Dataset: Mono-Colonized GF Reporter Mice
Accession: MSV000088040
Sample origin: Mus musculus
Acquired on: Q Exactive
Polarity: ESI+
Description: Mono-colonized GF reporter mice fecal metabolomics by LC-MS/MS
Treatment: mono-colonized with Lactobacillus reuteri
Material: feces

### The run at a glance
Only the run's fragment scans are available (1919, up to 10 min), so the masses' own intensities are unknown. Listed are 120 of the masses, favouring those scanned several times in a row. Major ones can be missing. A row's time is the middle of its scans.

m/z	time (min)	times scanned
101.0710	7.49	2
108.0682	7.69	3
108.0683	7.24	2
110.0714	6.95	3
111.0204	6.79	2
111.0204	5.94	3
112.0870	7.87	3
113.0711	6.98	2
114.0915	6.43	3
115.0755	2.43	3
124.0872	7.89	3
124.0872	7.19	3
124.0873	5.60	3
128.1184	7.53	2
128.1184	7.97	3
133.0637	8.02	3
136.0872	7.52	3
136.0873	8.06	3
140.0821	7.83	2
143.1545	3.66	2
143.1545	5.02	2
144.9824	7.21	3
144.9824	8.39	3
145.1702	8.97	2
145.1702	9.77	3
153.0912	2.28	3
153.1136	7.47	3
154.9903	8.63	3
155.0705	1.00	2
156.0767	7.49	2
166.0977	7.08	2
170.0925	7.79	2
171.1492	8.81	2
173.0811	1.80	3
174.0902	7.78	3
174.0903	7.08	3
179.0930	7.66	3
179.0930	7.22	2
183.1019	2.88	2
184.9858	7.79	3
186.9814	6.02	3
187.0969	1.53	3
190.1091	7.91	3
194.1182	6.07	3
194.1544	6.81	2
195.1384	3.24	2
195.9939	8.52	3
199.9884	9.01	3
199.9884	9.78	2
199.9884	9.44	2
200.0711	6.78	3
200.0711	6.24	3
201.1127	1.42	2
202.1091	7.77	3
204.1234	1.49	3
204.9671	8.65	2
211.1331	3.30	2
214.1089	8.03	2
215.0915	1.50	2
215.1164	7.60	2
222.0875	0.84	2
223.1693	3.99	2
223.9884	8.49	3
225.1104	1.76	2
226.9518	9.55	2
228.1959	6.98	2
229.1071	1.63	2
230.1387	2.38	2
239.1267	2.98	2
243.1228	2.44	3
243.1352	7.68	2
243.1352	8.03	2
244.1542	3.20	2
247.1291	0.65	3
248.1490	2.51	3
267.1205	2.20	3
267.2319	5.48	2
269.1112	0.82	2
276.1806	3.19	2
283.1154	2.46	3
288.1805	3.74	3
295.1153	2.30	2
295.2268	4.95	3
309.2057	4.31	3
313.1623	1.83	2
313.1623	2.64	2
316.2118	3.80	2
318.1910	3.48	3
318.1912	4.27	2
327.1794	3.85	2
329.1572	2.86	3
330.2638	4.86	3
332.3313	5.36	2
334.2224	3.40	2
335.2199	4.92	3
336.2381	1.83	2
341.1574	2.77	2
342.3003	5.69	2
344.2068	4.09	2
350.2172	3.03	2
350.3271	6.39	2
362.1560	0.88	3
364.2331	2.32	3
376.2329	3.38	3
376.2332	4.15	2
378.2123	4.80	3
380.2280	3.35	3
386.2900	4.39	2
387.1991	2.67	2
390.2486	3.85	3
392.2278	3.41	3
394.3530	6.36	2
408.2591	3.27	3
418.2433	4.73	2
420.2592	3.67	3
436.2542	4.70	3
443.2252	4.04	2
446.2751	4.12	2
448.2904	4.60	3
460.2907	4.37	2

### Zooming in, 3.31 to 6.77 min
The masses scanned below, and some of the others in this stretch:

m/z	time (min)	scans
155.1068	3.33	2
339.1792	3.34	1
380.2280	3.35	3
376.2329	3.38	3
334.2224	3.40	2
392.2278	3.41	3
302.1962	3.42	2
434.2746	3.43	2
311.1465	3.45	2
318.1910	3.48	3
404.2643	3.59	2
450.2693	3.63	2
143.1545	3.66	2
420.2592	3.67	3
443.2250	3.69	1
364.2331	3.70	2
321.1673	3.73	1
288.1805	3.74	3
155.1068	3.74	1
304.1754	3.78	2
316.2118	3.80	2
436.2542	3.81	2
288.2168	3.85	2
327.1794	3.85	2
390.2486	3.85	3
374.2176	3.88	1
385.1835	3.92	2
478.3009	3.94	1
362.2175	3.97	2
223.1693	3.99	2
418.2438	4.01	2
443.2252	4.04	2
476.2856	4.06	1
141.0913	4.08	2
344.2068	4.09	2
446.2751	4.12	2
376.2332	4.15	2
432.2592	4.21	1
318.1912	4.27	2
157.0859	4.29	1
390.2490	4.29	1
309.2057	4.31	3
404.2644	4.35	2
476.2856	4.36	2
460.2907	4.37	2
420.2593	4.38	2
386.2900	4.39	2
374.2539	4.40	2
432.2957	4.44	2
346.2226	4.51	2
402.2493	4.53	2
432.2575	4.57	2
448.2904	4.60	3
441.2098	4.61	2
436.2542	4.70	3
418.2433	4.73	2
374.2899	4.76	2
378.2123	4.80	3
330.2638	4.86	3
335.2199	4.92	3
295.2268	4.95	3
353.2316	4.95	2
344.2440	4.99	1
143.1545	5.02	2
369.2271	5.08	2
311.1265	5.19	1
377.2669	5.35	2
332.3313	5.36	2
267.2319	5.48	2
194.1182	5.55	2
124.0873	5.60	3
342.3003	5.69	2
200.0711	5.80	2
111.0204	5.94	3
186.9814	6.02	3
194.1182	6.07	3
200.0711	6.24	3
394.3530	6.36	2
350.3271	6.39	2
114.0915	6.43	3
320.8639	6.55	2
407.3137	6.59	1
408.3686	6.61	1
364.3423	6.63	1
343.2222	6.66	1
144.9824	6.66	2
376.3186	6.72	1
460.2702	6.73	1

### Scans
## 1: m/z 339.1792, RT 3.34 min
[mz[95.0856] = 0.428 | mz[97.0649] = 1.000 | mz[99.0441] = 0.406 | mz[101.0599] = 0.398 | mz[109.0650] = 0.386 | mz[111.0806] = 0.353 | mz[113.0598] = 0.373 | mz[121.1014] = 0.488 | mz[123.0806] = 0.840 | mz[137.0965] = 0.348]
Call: Likely formula C16H28O6 ([M+Na]+, ion C16H28NaO6+). This ion alone may not settle the call.
Fragment ions:
- 137.0965 C9H13O+
- 113.0598 C6H9O2+
- 111.0806 C7H11O+
- 109.0650 C7H9O+
- 101.0599 C5H9O2+
- 99.0441 C5H7O2+
- 97.0649 C6H9O+
- 95.0856 C7H11+

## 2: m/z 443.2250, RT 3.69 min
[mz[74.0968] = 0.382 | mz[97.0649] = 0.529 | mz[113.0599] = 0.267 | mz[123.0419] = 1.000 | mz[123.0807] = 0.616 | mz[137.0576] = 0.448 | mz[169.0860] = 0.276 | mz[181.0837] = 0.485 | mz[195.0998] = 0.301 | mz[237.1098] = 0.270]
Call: Best ion formula, uncertain: C20H36NaO9+. This ion alone may not settle the call.
Fragment ions:
- 237.1098 C11H18NaO4+
- 195.0998 C9H16NaO3+
- 181.0837 C8H14NaO3+
- 169.0860 C9H13O3+
- 137.0576 C6H10NaO2+
- 123.0419 C5H8NaO2+
- 113.0599 C6H9O2+
- 97.0649 C6H9O+

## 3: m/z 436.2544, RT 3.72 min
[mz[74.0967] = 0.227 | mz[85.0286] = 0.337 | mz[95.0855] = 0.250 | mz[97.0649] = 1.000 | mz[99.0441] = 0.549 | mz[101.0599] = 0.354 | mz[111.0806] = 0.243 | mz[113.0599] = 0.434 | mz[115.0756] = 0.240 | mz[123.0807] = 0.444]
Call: Best ion formula, uncertain: C20H38NO9+.
Fragment ions:
- 115.0756 C6H11O2+
- 113.0599 C6H9O2+
- 111.0806 C7H11O+
- 101.0599 C5H9O2+
- 99.0441 C5H7O2+
- 97.0649 C6H9O+
- 95.0855 C7H11+
- 85.0286 C4H5O2+

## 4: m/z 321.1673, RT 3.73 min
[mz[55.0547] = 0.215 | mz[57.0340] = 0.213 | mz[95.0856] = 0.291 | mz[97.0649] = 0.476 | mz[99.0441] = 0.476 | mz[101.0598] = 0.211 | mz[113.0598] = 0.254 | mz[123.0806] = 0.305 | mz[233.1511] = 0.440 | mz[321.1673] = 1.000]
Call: Likely formula C16H26O5 ([M+Na]+, ion C16H26NaO5+). This ion alone may not settle the call.
Fragment ions:
- 321.1673 C16H26NaO5+ precursor
- 233.1511 C13H22NaO2+ loss of C3H4O3
- 113.0598 C6H9O2+
- 101.0598 C5H9O2+
- 99.0441 C5H7O2+
- 97.0649 C6H9O+
- 95.0856 C7H11+
- 57.0340 C3H5O+
- 55.0547 C4H7+

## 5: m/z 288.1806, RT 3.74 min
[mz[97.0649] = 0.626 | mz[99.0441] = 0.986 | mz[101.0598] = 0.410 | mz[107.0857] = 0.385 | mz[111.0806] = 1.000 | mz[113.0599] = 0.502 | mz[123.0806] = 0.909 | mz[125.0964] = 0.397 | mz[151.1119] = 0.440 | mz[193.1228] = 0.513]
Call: Likely formula C14H22O5 ([M+NH4]+, ion C14H26NO5+).
Fragment ions:
- 193.1228 C12H17O2+
- 151.1119 C10H15O+
- 125.0964 C8H13O+
- 113.0599 C6H9O2+
- 111.0806 C7H11O+
- 107.0857 C8H11+
- 101.0598 C5H9O2+
- 99.0441 C5H7O2+
- 97.0649 C6H9O+

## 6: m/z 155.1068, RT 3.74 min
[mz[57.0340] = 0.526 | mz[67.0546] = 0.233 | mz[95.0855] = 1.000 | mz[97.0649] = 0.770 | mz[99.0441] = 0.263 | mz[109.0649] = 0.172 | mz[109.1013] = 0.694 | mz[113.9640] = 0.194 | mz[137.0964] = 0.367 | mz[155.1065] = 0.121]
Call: Likely formula C9H14O2 ([M+H]+, ion C9H15O2+).
Fragment ions:
- 155.1065 C9H15O2+ precursor
- 137.0964 C9H13O+ loss of H2O
- 109.1013 C8H13+ loss of CH2O2
- 109.0649 C7H9O+ loss of C2H6O
- 99.0441 C5H7O2+ loss of C4H8
- 97.0649 C6H9O+ loss of C3H6O
- 95.0855 C7H11+ loss of C2H4O2
- 67.0546 C5H7+ loss of C4H8O2
- 57.0340 C3H5O+ loss of C6H10O

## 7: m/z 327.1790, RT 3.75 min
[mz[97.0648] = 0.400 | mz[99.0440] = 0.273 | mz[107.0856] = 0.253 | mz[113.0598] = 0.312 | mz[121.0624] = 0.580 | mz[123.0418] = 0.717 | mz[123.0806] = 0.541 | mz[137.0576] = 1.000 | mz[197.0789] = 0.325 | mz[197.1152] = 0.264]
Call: By mass alone: 113.0598 C6H9O2+, 107.0856 C8H11+, 99.0440 C5H7O2+, 97.0648 C6H9O+. No formula scored well. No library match.

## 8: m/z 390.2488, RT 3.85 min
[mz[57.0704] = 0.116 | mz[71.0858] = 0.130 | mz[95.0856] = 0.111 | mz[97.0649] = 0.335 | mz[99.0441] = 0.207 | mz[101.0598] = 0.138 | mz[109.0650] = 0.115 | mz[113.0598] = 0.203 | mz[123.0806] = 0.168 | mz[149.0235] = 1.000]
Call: Best ion formula, uncertain: C19H36NO7+. This scan alone may not settle the call.
Fragment ions:
- 149.0235 C8H5O3+
- 113.0598 C6H9O2+
- 109.0650 C7H9O+
- 101.0598 C5H9O2+
- 99.0441 C5H7O2+
- 97.0649 C6H9O+
- 95.0856 C7H11+
- 71.0858 C5H11+
- 57.0704 C4H9+

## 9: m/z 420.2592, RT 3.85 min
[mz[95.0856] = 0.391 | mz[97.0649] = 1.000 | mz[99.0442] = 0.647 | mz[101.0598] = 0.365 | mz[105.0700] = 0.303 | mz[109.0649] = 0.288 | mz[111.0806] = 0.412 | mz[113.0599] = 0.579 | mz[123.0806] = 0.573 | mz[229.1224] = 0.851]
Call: Likely formula C20H34O8 ([M+NH4]+, ion C20H38NO8+).
Fragment ions:
- 229.1224 C15H17O2+
- 113.0599 C6H9O2+
- 111.0806 C7H11O+
- 109.0649 C7H9O+
- 105.0700 C8H9+
- 101.0598 C5H9O2+
- 99.0442 C5H7O2+
- 97.0649 C6H9O+
- 95.0856 C7H11+

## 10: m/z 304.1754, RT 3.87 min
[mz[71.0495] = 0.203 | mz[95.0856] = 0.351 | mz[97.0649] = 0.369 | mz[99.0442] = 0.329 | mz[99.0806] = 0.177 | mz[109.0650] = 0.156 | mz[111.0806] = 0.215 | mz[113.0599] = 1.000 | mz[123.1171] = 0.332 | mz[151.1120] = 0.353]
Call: Best ion formula, uncertain: C14H26NO6+.
Fragment ions:
- 151.1120 C10H15O+
- 123.1171 C9H15+
- 113.0599 C6H9O2+
- 111.0806 C7H11O+
- 109.0650 C7H9O+
- 99.0806 C6H11O+
- 99.0442 C5H7O2+
- 97.0649 C6H9O+
- 95.0856 C7H11+
- 71.0495 C4H7O+

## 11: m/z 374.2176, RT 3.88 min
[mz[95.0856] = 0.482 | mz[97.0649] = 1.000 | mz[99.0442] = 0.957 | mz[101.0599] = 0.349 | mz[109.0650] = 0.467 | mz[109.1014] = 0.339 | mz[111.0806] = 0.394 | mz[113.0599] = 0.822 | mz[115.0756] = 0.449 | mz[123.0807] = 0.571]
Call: Likely formula C18H28O7 ([M+NH4]+, ion C18H32NO7+).
Fragment ions:
- 115.0756 C6H11O2+
- 113.0599 C6H9O2+
- 111.0806 C7H11O+
- 109.1014 C8H13+
- 109.0650 C7H9O+
- 101.0599 C5H9O2+
- 99.0442 C5H7O2+
- 97.0649 C6H9O+
- 95.0856 C7H11+

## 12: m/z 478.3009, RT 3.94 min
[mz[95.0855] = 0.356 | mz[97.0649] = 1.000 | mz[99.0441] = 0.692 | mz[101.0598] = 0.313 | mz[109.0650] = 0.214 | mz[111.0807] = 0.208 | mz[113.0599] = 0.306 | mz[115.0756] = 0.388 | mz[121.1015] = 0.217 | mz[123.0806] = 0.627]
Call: Likely formula C23H40O9 ([M+NH4]+, ion C23H44NO9+).
Fragment ions:
- 115.0756 C6H11O2+
- 113.0599 C6H9O2+
- 111.0807 C7H11O+
- 109.0650 C7H9O+
- 101.0598 C5H9O2+
- 99.0441 C5H7O2+
- 97.0649 C6H9O+
- 95.0855 C7H11+

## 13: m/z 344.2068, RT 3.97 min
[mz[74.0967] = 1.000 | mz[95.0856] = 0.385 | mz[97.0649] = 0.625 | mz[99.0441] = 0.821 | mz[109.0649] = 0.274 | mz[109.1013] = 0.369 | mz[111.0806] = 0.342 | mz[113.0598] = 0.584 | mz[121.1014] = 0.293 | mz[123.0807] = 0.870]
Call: Best ion formula, uncertain: C17H30NO6+.
Fragment ions:
- 113.0598 C6H9O2+
- 111.0806 C7H11O+
- 109.1013 C8H13+
- 109.0649 C7H9O+
- 99.0441 C5H7O2+
- 97.0649 C6H9O+
- 95.0856 C7H11+

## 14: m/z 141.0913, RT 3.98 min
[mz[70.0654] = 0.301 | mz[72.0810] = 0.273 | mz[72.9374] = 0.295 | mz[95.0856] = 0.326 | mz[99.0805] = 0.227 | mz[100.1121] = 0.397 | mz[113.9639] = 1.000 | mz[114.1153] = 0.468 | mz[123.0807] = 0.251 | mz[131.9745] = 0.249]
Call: Mass differences fit C2H2O to 99.0805, CH2O2 to 95.0856. By mass alone: 99.0805 C6H11O+, 95.0856 C7H11+, 72.0810 C4H10N+, 70.0654 C4H8N+. Often a marker: 70.0654 (proline immonium); isomers are possible. No formula scored well. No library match.

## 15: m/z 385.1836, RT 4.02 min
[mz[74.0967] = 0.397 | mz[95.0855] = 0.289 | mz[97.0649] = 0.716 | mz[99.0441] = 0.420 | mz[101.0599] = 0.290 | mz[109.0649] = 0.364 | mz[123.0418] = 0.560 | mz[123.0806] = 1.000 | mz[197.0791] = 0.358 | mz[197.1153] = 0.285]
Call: Best ion formula, uncertain: C17H30NaO8+. This ion alone may not settle the call.
Fragment ions:
- 197.1153 C9H18NaO3+
- 197.0791 C8H14NaO4+
- 123.0418 C5H8NaO2+
- 109.0649 C7H9O+
- 101.0599 C5H9O2+
- 99.0441 C5H7O2+
- 97.0649 C6H9O+
- 95.0855 C7H11+

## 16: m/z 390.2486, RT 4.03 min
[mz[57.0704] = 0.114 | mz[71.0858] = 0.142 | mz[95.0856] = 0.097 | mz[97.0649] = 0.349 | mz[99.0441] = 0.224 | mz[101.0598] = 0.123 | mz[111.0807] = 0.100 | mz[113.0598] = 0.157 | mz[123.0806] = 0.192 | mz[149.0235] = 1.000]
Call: Best ion formula, uncertain: C19H36NO7+. This scan alone may not settle the call.
Fragment ions:
- 149.0235 C8H5O3+
- 113.0598 C6H9O2+
- 111.0807 C7H11O+
- 101.0598 C5H9O2+
- 99.0441 C5H7O2+
- 97.0649 C6H9O+
- 95.0856 C7H11+
- 71.0858 C5H11+
- 57.0704 C4H9+

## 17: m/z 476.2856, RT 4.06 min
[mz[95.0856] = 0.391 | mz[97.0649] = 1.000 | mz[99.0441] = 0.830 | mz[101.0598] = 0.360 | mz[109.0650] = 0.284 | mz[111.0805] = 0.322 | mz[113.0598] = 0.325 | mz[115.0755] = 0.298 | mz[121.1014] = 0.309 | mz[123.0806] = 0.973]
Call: Best ion formula, uncertain: C23H42NO9+.
Fragment ions:
- 115.0755 C6H11O2+
- 113.0598 C6H9O2+
- 111.0805 C7H11O+
- 109.0650 C7H9O+
- 101.0598 C5H9O2+
- 99.0441 C5H7O2+
- 97.0649 C6H9O+
- 95.0856 C7H11+

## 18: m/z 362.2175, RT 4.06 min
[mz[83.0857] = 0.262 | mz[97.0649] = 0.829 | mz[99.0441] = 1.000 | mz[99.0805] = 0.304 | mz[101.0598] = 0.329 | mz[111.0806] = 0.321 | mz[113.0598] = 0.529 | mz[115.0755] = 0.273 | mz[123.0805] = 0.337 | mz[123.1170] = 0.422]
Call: Likely formula C17H28O7 ([M+NH4]+, ion C17H32NO7+).
Fragment ions:
- 123.1170 C9H15+
- 115.0755 C6H11O2+
- 113.0598 C6H9O2+
- 111.0806 C7H11O+
- 101.0598 C5H9O2+
- 99.0805 C6H11O+
- 99.0441 C5H7O2+
- 97.0649 C6H9O+
- 83.0857 C6H11+

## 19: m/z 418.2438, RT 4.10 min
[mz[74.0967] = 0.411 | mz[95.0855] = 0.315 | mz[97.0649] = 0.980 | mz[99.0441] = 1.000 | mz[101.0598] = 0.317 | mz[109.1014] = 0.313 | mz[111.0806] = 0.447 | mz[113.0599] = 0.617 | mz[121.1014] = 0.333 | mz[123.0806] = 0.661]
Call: Best ion formula, uncertain: C20H36NO8+.
Fragment ions:
- 113.0599 C6H9O2+
- 111.0806 C7H11O+
- 109.1014 C8H13+
- 101.0598 C5H9O2+
- 99.0441 C5H7O2+
- 97.0649 C6H9O+
- 95.0855 C7H11+

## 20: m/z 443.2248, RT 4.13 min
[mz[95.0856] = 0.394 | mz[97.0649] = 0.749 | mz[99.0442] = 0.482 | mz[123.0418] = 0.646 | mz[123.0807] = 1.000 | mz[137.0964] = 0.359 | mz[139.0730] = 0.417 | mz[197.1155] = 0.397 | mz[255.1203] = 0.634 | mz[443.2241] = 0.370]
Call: By mass alone: 137.0964 C9H13O+, 99.0442 C5H7O2+, 97.0649 C6H9O+, 95.0856 C7H11+. No formula scored well. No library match.

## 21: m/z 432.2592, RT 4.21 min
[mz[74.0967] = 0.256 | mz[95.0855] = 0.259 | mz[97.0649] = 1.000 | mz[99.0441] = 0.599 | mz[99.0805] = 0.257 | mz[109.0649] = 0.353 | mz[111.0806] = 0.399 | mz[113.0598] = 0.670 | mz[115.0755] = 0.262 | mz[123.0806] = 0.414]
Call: Best ion formula, uncertain: C21H38NO8+.
Fragment ions:
- 115.0755 C6H11O2+
- 113.0598 C6H9O2+
- 111.0806 C7H11O+
- 109.0649 C7H9O+
- 99.0805 C6H11O+
- 99.0441 C5H7O2+
- 97.0649 C6H9O+
- 95.0855 C7H11+

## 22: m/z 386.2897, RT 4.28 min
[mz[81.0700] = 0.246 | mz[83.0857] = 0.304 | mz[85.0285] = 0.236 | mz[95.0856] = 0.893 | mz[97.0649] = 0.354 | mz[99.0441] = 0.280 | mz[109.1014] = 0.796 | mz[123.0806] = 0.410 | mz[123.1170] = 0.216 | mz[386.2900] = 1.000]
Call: Likely formula C21H39NO5 ([M+H]+, ion C21H40NO5+).
Fragment ions:
- 386.2900 C21H40NO5+ precursor
- 123.1170 C9H15+
- 109.1014 C8H13+
- 99.0441 C5H7O2+
- 97.0649 C6H9O+
- 95.0856 C7H11+
- 85.0285 C4H5O2+
- 83.0857 C6H11+
- 81.0700 C6H9+

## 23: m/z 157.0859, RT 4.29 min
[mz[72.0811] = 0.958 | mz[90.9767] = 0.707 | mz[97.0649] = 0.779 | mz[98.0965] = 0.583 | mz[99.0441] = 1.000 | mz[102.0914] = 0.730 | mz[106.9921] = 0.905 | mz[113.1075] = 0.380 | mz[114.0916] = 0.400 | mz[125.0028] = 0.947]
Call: Mass differences fit C2H4O2 to 97.0649. By mass alone: 99.0441 C5H7O2+, 97.0649 C6H9O+. No formula scored well. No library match.

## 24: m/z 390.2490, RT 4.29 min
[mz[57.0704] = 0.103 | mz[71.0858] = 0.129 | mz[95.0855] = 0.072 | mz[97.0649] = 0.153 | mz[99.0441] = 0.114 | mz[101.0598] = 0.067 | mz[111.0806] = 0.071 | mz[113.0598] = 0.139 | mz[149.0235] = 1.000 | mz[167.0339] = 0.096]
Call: Best ion formula, uncertain: C19H36NO7+. This ion alone may not settle the call.
Fragment ions:
- 167.0339 C8H7O4+
- 149.0235 C8H5O3+
- 113.0598 C6H9O2+
- 111.0806 C7H11O+
- 101.0598 C5H9O2+
- 99.0441 C5H7O2+
- 97.0649 C6H9O+
- 95.0855 C7H11+
- 71.0858 C5H11+
- 57.0704 C4H9+

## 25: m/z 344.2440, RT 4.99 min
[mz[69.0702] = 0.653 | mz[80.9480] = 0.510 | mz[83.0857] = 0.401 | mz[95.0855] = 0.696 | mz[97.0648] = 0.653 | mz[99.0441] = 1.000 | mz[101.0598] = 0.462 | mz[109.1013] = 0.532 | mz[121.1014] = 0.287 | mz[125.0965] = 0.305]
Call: Best ion formula, uncertain: C18H34NO5+.
Fragment ions:
- 125.0965 C8H13O+
- 109.1013 C8H13+
- 101.0598 C5H9O2+
- 99.0441 C5H7O2+
- 97.0648 C6H9O+
- 95.0855 C7H11+
- 83.0857 C6H11+
- 69.0702 C5H9+

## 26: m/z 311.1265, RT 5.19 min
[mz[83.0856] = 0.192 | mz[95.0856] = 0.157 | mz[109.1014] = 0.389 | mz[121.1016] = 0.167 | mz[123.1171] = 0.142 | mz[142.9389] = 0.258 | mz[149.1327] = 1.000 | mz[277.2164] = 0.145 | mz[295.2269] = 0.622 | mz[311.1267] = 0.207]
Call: By mass alone: 149.1327 C11H17+, 123.1171 C9H15+, 109.1014 C8H13+, 95.0856 C7H11+, 83.0856 C6H11+. No formula scored well. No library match.

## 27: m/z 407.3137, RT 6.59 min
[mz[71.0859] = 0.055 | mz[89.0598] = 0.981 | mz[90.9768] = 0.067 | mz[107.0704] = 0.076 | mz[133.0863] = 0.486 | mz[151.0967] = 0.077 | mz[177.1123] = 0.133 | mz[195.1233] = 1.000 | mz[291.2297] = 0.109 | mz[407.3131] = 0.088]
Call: Likely formula C23H44O4 ([M+Na]+, ion C23H44NaO4+). This scan alone may not settle the call.
Fragment ions:
- 407.3131 C23H44NaO4+ precursor
- 291.2297 C17H32NaO2+
- 151.0967 C6H15O4+
- 107.0704 C4H11O3+
- 71.0859 C5H11+

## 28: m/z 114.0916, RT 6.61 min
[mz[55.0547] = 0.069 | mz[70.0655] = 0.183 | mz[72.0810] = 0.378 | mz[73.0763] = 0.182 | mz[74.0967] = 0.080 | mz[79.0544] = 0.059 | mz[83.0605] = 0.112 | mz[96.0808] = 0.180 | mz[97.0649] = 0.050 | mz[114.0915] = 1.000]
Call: Likely formula C6H11NO ([M+H]+, ion C6H12NO+).
Fragment ions:
- 114.0915 C6H12NO+ precursor
- 97.0649 C6H9O+ loss of NH3
- 96.0808 C6H10N+ loss of H2O
- 79.0544 C6H7+ loss of H2O + NH3
- 72.0810 C4H10N+ loss of C2H2O
- 70.0655 C4H8N+ loss of C2H4O
- 55.0547 C4H7+ loss of C2H5NO

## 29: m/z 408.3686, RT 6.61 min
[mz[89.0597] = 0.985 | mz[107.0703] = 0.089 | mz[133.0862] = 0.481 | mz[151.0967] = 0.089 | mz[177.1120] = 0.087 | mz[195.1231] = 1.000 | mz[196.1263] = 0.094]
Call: [M+NH4]+ of C22H46O5; a weak lead is 2-[2-[2-(2-tetradecoxyethoxy)ethoxy]ethoxy]ethanol, CCCCCCCCCCCCCCOCCOCCOCCOCCO or something close to it. Likely class: Organooxygen compounds.
Fragment ions:
- 195.1231 C8H19O5+
- 151.0967 C6H15O4+
- 107.0703 C4H11O3+

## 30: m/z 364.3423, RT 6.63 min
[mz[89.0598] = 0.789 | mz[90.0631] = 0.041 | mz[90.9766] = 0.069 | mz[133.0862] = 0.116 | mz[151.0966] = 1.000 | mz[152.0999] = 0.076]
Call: [M+NH4]+ of C20H42O4; a weak lead is 2-[2-(2-tetradecoxyethoxy)ethoxy]ethanol, CCCCCCCCCCCCCCOCCOCCOCCO or something close to it. Likely class: Organooxygen compounds.
Fragment ions:
- 151.0966 C6H15O4+

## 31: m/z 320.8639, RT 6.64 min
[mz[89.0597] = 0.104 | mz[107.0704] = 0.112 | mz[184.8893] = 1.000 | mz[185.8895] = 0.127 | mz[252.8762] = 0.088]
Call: Likely inorganic or metal-containing ion.

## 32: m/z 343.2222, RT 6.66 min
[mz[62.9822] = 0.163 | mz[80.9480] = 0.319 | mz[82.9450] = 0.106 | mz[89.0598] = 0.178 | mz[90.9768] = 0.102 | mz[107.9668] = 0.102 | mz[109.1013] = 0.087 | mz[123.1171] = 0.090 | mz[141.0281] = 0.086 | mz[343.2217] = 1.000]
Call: By mass alone: 123.1171 C9H15+, 109.1013 C8H13+, 89.0598 C4H9O2+. Often a marker: 89.0598 (polyethylene glycol unit); isomers are possible. No formula scored well. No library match.

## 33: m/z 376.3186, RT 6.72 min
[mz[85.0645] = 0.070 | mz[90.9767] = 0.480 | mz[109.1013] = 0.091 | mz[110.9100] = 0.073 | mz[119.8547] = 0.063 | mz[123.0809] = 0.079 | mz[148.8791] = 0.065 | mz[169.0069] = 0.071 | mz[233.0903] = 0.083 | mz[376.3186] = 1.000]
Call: Best ion formula, uncertain: C22H43NNaO2+. This ion alone may not settle the call.

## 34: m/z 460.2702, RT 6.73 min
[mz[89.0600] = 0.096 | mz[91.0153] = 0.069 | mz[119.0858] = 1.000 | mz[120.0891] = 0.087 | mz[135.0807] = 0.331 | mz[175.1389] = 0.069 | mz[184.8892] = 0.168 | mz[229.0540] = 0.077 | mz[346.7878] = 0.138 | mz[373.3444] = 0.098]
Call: By mass alone: 135.0807 C9H11O+, 119.0858 C9H11+, 89.0600 C4H9O2+. No formula scored well. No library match.

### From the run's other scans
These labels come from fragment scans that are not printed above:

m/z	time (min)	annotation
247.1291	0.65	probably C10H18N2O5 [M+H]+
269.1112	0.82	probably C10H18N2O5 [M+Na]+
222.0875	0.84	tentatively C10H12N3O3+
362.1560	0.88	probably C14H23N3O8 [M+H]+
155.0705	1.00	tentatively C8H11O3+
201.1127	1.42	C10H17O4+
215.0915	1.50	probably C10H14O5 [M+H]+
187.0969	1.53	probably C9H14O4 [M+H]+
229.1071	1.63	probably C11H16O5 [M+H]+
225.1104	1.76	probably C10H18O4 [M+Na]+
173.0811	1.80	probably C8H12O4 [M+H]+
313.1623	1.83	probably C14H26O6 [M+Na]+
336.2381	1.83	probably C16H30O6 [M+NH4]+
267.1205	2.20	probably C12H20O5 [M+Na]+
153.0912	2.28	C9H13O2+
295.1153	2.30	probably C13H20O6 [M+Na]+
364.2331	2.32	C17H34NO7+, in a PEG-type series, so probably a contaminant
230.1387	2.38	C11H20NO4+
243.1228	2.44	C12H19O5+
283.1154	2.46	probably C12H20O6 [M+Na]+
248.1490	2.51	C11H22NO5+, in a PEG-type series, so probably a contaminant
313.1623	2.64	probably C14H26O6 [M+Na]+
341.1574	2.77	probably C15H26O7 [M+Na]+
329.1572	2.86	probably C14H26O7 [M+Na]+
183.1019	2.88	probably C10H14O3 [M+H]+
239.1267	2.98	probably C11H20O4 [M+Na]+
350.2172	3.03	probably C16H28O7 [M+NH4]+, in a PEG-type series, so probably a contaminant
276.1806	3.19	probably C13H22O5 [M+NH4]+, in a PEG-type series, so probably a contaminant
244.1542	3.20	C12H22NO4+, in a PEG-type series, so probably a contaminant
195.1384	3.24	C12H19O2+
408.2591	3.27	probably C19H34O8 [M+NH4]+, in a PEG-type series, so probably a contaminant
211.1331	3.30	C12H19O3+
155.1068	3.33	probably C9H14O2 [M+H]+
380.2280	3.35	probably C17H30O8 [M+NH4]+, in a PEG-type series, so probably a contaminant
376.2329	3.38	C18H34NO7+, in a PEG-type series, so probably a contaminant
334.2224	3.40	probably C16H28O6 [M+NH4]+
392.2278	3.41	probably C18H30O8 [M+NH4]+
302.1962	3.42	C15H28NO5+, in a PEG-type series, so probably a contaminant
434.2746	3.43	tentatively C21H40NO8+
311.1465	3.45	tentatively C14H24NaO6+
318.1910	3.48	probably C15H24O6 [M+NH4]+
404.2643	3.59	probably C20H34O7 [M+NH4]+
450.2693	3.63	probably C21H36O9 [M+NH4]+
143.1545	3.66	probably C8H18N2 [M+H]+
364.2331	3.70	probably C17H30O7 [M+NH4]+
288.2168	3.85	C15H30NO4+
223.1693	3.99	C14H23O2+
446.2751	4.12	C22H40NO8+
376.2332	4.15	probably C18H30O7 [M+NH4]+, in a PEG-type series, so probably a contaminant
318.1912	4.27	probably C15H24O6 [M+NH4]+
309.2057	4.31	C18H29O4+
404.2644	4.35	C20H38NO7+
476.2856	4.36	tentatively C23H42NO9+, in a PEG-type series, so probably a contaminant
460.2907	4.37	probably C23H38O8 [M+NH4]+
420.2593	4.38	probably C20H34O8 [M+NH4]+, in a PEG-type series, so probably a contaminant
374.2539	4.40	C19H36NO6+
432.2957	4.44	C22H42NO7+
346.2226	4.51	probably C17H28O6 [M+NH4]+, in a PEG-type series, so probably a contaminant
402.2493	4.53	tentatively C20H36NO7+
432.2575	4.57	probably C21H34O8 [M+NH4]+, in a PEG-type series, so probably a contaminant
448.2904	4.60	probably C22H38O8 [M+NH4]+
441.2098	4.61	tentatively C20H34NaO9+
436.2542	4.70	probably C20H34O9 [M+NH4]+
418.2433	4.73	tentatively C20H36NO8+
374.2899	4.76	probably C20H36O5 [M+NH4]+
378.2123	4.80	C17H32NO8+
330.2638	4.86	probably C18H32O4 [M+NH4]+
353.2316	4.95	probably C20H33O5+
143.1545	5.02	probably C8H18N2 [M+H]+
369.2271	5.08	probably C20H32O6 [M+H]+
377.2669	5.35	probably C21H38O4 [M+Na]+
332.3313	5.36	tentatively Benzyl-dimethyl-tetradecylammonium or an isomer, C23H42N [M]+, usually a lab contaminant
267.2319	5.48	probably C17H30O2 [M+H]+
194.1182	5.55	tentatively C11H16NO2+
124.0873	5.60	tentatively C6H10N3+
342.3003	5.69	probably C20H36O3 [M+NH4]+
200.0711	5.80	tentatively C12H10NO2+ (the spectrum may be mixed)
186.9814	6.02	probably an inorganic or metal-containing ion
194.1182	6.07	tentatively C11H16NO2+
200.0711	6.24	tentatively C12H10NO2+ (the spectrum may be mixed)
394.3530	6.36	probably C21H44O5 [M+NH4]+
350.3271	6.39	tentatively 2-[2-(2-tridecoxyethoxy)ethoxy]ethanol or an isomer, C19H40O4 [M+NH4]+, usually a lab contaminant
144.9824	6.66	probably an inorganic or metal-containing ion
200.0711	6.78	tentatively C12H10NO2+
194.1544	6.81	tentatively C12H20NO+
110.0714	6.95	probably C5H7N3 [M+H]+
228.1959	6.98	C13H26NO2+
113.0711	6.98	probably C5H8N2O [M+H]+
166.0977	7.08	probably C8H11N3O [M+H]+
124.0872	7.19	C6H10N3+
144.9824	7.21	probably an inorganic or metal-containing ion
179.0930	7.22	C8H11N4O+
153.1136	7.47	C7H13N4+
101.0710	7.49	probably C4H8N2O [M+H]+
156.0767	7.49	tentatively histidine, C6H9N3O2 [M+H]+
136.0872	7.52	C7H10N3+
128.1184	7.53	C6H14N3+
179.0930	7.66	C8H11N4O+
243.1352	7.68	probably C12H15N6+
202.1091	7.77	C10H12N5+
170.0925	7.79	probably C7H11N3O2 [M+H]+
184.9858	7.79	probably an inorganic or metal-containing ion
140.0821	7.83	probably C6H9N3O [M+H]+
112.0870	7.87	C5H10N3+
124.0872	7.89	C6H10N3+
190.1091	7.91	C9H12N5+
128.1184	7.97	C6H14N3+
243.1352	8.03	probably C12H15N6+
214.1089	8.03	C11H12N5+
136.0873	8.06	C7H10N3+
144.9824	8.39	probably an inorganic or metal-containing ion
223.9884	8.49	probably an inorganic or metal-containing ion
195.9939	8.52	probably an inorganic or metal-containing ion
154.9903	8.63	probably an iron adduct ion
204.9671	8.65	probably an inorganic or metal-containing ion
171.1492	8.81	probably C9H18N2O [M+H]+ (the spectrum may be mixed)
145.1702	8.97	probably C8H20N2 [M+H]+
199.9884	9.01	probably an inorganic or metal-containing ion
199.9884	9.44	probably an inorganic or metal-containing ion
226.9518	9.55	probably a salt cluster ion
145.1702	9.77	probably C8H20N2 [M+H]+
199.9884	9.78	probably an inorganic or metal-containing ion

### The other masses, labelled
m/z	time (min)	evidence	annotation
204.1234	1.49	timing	probably [M+NH4]+ of the molecule that gives 187.0969 (C9H14O4)
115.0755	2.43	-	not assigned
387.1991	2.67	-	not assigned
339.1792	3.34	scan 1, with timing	probably C16H28O6 [M+Na]+, though it may just be [M+H-2H2O]+ of the molecule that gives 392.2278 (C18H30O8)
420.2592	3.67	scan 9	probably C20H34O8 [M+NH4]+, in a PEG-type series, so probably a contaminant
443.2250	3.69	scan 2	tentatively C20H36NaO9+
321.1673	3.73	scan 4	probably C16H26O5 [M+Na]+
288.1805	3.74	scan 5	probably C14H22O5 [M+NH4]+, in a PEG-type series, so probably a contaminant
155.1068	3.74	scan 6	probably C9H14O2 [M+H]+
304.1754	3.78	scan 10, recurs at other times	tentatively C14H26NO6+ (perhaps background, or a peak's tail)
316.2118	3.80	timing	probably [M+NH4]+ of the molecule that gives 321.1673 (C16H26O5)
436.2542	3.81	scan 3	tentatively C20H38NO9+
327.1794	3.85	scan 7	not assigned
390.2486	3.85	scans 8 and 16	tentatively C19H36NO7+, in a PEG-type series, so probably a contaminant
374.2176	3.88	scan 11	probably C18H28O7 [M+NH4]+
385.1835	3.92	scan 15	tentatively C17H30NaO8+
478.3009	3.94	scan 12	probably C23H40O9 [M+NH4]+, in a PEG-type series, so probably a contaminant
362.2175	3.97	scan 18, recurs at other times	probably C17H28O7 [M+NH4]+ (perhaps background, or a peak's tail)
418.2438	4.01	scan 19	tentatively C20H36NO8+
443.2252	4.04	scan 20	not assigned
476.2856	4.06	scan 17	tentatively C23H42NO9+, in a PEG-type series, so probably a contaminant
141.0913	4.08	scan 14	not assigned
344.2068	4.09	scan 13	tentatively C17H30NO6+, in a PEG-type series, so probably a contaminant
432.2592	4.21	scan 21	tentatively C21H38NO8+, in a PEG-type series, so probably a contaminant
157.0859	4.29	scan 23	not assigned
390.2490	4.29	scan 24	tentatively C19H36NO7+, in a PEG-type series, so probably a contaminant
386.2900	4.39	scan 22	probably C21H39NO5 [M+H]+
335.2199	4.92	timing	probably [M+Na]+ of the molecule that gives 330.2638 (C18H32O4)
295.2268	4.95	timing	probably [M+H-H2O]+ of the molecule that gives 330.2638 (C18H32O4)
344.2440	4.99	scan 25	tentatively C18H34NO5+
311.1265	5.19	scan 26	not assigned
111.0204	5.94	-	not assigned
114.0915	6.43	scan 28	probably C6H11NO [M+H]+
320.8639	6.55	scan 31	probably an inorganic or metal-containing ion
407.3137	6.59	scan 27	probably C23H44O4 [M+Na]+
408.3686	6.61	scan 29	tentatively 2-[2-[2-(2-tetradecoxyethoxy)ethoxy]ethoxy]ethanol or an isomer, C22H46O5 [M+NH4]+, usually a lab contaminant
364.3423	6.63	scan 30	tentatively 2-[2-(2-tetradecoxyethoxy)ethoxy]ethanol or an isomer, C20H42O4 [M+NH4]+, usually a lab contaminant
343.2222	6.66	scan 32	not assigned
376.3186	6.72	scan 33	tentatively C22H43NNaO2+
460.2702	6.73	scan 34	not assigned
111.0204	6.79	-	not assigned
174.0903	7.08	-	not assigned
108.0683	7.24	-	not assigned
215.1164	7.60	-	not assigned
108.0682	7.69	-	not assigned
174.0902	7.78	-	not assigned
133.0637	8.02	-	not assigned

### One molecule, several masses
- At 1.53 min, 2 masses probably come from one molecule, C9H14O4: 187.0969 [M+H]+ and 204.1234 [M+NH4]+.
- At 3.73 min, 2 masses probably come from one molecule, C16H26O5: 321.1673 [M+Na]+ and 316.2118 [M+NH4]+.
- At 4.86 min, 3 masses probably come from one molecule, C18H32O4: 330.2638 [M+NH4]+, 335.2199 [M+Na]+ and 295.2268 [M+H-H2O]+.